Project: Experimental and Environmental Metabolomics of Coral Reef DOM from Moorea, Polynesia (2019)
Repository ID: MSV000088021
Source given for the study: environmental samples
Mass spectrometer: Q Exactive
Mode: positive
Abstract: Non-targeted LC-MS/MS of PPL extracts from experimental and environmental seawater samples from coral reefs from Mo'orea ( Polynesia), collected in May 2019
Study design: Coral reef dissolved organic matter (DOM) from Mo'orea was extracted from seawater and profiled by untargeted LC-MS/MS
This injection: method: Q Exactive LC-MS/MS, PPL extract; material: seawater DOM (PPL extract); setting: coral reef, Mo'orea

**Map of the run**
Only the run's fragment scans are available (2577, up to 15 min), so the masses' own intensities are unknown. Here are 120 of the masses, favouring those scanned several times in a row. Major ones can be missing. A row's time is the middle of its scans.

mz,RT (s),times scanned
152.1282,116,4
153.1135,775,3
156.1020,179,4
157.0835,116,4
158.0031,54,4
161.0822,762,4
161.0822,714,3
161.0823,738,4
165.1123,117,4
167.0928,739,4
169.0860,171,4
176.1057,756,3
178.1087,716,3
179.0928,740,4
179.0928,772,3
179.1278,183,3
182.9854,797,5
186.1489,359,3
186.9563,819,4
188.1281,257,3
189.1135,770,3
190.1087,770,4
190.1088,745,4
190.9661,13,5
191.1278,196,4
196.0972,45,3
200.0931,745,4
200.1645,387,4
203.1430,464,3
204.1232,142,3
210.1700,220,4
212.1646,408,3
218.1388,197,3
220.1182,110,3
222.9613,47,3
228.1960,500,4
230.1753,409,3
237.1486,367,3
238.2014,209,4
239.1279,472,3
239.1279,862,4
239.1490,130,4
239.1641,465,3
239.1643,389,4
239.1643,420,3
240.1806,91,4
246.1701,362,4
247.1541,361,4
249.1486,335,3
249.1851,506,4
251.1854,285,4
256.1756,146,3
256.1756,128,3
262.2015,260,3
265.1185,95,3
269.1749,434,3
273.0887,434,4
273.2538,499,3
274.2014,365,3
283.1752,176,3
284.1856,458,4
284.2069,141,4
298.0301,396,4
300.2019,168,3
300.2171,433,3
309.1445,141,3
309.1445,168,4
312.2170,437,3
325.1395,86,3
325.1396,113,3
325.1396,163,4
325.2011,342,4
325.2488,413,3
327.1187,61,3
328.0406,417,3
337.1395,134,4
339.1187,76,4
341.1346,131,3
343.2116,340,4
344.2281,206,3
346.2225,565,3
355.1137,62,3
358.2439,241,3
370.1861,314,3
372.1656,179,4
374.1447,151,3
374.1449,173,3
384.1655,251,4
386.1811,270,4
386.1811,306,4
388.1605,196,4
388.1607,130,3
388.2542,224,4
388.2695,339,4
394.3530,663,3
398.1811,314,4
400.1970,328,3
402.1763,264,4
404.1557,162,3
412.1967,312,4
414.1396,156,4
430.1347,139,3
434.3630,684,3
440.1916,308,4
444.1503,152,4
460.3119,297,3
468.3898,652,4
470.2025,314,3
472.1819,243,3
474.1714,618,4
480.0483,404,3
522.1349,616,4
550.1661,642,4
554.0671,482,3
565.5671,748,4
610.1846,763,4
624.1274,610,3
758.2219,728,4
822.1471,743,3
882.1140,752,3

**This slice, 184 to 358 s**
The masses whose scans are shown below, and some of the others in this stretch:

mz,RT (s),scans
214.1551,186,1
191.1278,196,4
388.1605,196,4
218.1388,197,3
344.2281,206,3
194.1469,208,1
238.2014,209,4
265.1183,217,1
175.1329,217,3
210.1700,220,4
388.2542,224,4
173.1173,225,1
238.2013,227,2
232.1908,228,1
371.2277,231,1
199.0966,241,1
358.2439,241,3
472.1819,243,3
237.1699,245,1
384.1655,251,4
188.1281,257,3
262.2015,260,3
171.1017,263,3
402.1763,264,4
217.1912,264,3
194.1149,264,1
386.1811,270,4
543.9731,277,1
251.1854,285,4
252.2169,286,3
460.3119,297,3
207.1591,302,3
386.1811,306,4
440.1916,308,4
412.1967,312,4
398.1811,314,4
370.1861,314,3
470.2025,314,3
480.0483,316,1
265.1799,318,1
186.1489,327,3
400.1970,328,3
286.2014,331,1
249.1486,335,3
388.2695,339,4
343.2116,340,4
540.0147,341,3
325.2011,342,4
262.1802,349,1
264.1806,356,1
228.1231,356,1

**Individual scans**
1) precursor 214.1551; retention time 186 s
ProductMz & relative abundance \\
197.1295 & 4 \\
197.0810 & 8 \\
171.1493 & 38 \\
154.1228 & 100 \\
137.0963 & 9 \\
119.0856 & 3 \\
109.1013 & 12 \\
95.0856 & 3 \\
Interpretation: Composition C10H20N3O2+; not identified further.

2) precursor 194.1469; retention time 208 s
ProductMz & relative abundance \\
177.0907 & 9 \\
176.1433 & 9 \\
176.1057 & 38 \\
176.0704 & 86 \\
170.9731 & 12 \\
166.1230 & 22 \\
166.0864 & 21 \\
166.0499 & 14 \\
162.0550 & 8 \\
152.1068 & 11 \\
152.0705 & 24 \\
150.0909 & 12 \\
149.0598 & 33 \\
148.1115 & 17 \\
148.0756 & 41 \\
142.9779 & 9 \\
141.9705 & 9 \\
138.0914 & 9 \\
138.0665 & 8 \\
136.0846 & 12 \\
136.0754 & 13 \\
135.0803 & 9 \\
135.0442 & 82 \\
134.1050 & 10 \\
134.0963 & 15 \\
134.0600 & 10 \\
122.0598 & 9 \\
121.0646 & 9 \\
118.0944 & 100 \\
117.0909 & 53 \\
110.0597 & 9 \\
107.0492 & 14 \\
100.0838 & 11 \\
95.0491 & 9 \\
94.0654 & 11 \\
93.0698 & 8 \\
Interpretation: Composition C9H21O4+; not identified further. The selected precursor is its M+1 isotope peak.

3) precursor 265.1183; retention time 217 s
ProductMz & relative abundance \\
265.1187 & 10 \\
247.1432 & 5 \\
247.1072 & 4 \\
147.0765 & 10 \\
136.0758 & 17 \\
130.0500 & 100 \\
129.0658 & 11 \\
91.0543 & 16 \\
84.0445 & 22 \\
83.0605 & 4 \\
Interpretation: Peaks explained: 136.0758 C8H10NO+, 130.0500 C5H8NO3+, 84.0445 C4H6NO+. [M+H]+ of Phenylacetylglutamine (C13H16N2O4); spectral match. C(=O)(O)C(CCC(=N)O)N=C(O)Cc1ccccc1

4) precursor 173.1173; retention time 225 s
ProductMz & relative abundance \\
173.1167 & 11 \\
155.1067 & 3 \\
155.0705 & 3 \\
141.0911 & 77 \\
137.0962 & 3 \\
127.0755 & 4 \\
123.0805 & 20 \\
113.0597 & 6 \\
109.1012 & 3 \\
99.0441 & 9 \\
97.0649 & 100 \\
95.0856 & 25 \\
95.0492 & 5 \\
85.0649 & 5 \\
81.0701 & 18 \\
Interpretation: Composition C9H17O3+; not identified further.

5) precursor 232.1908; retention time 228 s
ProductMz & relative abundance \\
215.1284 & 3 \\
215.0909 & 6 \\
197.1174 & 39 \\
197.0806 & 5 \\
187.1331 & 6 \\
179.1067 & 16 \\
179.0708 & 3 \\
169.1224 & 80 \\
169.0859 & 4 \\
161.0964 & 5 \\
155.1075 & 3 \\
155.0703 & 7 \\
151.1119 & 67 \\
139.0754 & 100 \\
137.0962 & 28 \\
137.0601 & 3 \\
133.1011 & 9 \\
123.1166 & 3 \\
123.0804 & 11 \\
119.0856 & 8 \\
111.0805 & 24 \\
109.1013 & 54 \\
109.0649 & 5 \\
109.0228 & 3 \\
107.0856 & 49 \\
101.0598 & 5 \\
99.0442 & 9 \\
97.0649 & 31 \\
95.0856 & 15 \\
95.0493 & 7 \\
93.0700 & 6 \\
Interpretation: Assigned ions: 169.1224 C10H17O2+, 151.1119 C10H15O+, 109.1013 C8H13+. Likely formula C12H22O3 ([M+NH4]+, ion C12H26NO3+).

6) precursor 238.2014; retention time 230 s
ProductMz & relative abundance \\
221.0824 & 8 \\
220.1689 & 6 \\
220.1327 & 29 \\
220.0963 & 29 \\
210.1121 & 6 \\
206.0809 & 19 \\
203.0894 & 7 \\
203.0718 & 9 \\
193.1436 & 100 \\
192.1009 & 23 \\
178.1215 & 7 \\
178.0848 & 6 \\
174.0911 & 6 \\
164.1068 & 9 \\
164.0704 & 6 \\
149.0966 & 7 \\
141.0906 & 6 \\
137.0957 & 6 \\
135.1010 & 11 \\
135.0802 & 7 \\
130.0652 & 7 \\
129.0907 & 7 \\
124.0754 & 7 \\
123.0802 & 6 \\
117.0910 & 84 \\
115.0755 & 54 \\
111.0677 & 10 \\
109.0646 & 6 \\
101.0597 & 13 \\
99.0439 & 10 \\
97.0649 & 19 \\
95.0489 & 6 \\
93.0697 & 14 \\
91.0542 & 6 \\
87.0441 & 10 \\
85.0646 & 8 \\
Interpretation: Neutral losses: C2H7N to 193.1436. Peaks explained: 193.1436 C9H21O4+, 117.0910 C6H13O2+, 115.0755 C6H11O2+, 101.0597 C5H9O2+, 97.0649 C6H9O+, 93.0697 C7H9+. Likely formula C11H24O4 ([M+NH4]+, ion C11H28NO4+).

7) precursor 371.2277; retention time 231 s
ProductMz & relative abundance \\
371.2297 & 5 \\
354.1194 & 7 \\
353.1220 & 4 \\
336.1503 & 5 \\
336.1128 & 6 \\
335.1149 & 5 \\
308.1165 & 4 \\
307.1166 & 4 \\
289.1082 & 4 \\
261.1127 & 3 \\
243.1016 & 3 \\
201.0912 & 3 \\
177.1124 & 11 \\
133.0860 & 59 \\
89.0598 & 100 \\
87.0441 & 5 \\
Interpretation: [M+H]+ of C16H34O9; best candidate, uncertain: Octaethylene glycol, OCCOCCOCCOCCOCCOCCOCCOCCO.
Chance of each structure for C16H34O9 [M+H]+:
- Octaethylene glycol, OCCOCCOCCOCCOCCOCCOCCOCCO, p=0.65
- something else, p=0.35

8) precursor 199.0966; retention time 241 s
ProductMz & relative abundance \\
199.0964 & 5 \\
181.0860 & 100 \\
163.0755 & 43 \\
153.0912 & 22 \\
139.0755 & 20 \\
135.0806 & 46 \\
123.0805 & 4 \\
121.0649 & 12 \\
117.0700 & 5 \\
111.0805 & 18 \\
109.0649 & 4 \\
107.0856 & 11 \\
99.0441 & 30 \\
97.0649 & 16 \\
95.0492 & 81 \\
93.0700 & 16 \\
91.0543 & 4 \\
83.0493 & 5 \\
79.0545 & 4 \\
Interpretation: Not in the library, but it fragments like Loliolide (CC1(C)CC(O)CC2(C)OC(=O)C=C12) offset by +1.9793 = +O -CH2. That gives C10H14O4 ([M+H]+). The formula is firmer than the structure.

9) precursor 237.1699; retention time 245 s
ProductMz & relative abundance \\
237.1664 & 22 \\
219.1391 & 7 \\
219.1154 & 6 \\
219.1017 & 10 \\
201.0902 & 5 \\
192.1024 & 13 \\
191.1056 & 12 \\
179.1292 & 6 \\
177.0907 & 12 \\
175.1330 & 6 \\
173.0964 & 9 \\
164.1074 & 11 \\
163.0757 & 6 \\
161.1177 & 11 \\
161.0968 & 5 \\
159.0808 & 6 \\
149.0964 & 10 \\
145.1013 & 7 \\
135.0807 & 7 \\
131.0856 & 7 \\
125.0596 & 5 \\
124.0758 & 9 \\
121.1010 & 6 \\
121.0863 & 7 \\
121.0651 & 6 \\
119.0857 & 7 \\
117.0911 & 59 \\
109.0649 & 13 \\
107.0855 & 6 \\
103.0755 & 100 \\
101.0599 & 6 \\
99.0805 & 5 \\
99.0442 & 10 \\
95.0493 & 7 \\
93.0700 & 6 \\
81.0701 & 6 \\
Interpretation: Likely formula C11H24O5 ([M+H]+, ion C11H25O5+). Class: Organooxygen compounds.

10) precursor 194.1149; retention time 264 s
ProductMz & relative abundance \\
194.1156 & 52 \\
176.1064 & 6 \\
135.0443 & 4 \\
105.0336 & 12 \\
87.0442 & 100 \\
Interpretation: Tentative composition C9H17NNaO2+. This ion alone may not settle the call.

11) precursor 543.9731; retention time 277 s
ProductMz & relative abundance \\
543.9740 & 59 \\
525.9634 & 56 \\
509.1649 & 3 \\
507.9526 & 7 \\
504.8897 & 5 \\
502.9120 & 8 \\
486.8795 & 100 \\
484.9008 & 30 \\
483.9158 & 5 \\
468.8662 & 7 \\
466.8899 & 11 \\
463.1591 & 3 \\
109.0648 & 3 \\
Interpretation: Neutral losses: H2O to 525.9634, C3H9N to 484.9008.

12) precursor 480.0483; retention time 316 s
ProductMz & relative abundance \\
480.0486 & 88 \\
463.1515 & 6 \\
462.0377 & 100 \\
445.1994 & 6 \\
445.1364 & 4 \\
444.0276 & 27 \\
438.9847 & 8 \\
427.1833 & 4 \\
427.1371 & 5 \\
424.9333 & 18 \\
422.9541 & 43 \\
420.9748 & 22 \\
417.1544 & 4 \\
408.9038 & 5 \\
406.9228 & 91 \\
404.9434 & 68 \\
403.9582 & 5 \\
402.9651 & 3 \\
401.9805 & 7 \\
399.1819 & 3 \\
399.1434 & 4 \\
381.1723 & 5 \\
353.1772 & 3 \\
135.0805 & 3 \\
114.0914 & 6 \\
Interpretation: Neutral losses: H2O to 462.0377, 2 H2O to 444.0276, C3H9N to 420.9748. Fragments with one fitting formula: 114.0914 C6H12NO+.

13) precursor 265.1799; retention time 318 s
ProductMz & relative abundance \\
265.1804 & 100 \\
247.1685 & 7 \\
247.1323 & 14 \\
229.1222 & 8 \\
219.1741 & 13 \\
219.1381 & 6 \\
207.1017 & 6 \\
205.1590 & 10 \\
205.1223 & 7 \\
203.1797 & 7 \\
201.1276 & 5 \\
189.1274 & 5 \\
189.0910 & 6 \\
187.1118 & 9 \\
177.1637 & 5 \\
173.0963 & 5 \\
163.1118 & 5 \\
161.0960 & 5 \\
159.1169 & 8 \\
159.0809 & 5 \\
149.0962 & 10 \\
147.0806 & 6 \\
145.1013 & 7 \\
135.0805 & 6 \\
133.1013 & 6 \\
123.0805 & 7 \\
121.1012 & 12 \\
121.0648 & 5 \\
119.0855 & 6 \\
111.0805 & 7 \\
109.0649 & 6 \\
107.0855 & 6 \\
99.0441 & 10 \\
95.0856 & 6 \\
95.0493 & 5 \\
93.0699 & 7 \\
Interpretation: Neutral losses: H2O to 247.1685, CH2O2 to 219.1741, C2H6O to 219.1381, C2H4O2 to 205.1590. Peaks explained: 219.1741 C15H23O+, 205.1590 C14H21O+, 121.1012 C9H13+. Composition C16H25O3+; not identified further.

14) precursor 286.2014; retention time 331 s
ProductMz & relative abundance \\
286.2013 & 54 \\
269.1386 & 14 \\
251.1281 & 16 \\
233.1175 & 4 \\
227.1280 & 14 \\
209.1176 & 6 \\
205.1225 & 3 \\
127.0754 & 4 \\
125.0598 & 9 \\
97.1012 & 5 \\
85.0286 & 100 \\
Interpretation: Lipid: CAR 8:1 (C15H27NO4, [M+H]+).

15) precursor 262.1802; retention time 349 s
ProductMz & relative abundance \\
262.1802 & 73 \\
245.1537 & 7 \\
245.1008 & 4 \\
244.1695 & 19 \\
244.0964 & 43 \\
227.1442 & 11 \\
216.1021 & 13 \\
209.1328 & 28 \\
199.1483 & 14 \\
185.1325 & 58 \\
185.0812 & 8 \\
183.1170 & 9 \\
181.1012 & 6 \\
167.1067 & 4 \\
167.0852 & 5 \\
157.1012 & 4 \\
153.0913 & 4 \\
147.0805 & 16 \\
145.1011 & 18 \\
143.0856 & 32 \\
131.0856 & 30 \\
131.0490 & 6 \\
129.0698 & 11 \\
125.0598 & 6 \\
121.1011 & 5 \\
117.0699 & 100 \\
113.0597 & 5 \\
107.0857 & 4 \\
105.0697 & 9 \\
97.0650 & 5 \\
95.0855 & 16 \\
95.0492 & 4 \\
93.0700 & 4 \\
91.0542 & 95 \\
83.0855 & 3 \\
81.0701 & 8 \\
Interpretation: Assigned product ions: 185.1325 C14H17+, 117.0699 C9H9+, 91.0542 C7H7+. Composition C16H24NO2+; not identified further.

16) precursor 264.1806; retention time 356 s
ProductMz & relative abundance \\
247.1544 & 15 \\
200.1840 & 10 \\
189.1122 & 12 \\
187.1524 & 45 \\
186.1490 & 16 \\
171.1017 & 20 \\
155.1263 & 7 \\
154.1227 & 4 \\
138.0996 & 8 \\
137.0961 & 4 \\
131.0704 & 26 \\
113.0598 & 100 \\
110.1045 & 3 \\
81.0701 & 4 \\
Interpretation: Neutral losses: NH3 to 247.1544. Peaks explained: 247.1544 C12H23O5+, 189.1122 C9H17O4+, 186.1490 C10H20NO2+, 171.1017 C9H15O3+, 131.0704 C6H11O3+, 113.0598 C6H9O2+. Likely formula C12H22O5 ([M+NH4]+, ion C12H26NO5+).

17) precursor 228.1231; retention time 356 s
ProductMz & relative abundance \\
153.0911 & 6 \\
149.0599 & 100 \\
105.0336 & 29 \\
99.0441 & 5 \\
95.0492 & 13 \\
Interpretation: Composition C11H18NO4+; not identified further. Class: Benzene and substituted derivatives.

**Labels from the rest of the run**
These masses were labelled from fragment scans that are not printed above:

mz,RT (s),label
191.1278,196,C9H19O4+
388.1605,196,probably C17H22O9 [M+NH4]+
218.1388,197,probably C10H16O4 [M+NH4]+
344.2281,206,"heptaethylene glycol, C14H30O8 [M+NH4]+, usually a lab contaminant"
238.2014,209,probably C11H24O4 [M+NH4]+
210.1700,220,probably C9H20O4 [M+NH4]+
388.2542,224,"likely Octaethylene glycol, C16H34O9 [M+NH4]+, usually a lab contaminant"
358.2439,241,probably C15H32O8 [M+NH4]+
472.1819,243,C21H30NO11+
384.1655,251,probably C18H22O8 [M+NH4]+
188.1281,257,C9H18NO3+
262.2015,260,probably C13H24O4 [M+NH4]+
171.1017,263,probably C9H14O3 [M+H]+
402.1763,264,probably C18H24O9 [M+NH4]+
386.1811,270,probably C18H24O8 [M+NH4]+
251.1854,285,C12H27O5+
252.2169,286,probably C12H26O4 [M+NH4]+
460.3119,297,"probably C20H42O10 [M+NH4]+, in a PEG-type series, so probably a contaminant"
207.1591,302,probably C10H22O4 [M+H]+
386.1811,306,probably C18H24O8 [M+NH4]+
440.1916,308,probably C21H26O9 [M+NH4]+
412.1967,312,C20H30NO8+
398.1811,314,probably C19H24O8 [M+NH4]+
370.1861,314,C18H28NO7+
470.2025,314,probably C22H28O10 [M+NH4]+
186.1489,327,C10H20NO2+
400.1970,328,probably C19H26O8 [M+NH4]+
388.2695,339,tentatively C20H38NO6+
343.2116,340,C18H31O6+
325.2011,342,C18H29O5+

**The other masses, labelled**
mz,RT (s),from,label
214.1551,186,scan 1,C10H20N3O2+
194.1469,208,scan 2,perhaps an isotope peak of C9H21O4+
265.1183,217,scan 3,"putatively Phenylacetylglutamine, C13H16N2O4 [M+H]+"
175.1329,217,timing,probably [M+H-H2O]+ of the molecule that gives 210.1700 (C9H20O4)
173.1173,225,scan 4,C9H17O3+
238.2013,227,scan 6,probably C11H24O4 [M+NH4]+
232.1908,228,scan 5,probably C12H22O3 [M+NH4]+
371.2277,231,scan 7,"tentatively Octaethylene glycol, C16H34O9 [M+H]+, usually a lab contaminant"
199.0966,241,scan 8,probably C10H14O4 [M+H]+
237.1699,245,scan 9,probably C11H24O5 [M+H]+
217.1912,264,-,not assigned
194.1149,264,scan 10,tentatively C9H17NNaO2+
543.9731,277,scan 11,not assigned
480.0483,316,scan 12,not assigned
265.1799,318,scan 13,C16H25O3+
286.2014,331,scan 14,"CAR 8:1, C15H27NO4 [M+H]+"
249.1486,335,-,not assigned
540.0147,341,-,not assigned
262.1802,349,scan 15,C16H24NO2+
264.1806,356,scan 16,probably C12H22O5 [M+NH4]+
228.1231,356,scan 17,C11H18NO4+

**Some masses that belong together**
- At 220 s, 2 masses probably come from one molecule, C9H20O4: 210.1700 [M+NH4]+ and 175.1329 [M+H-H2O]+.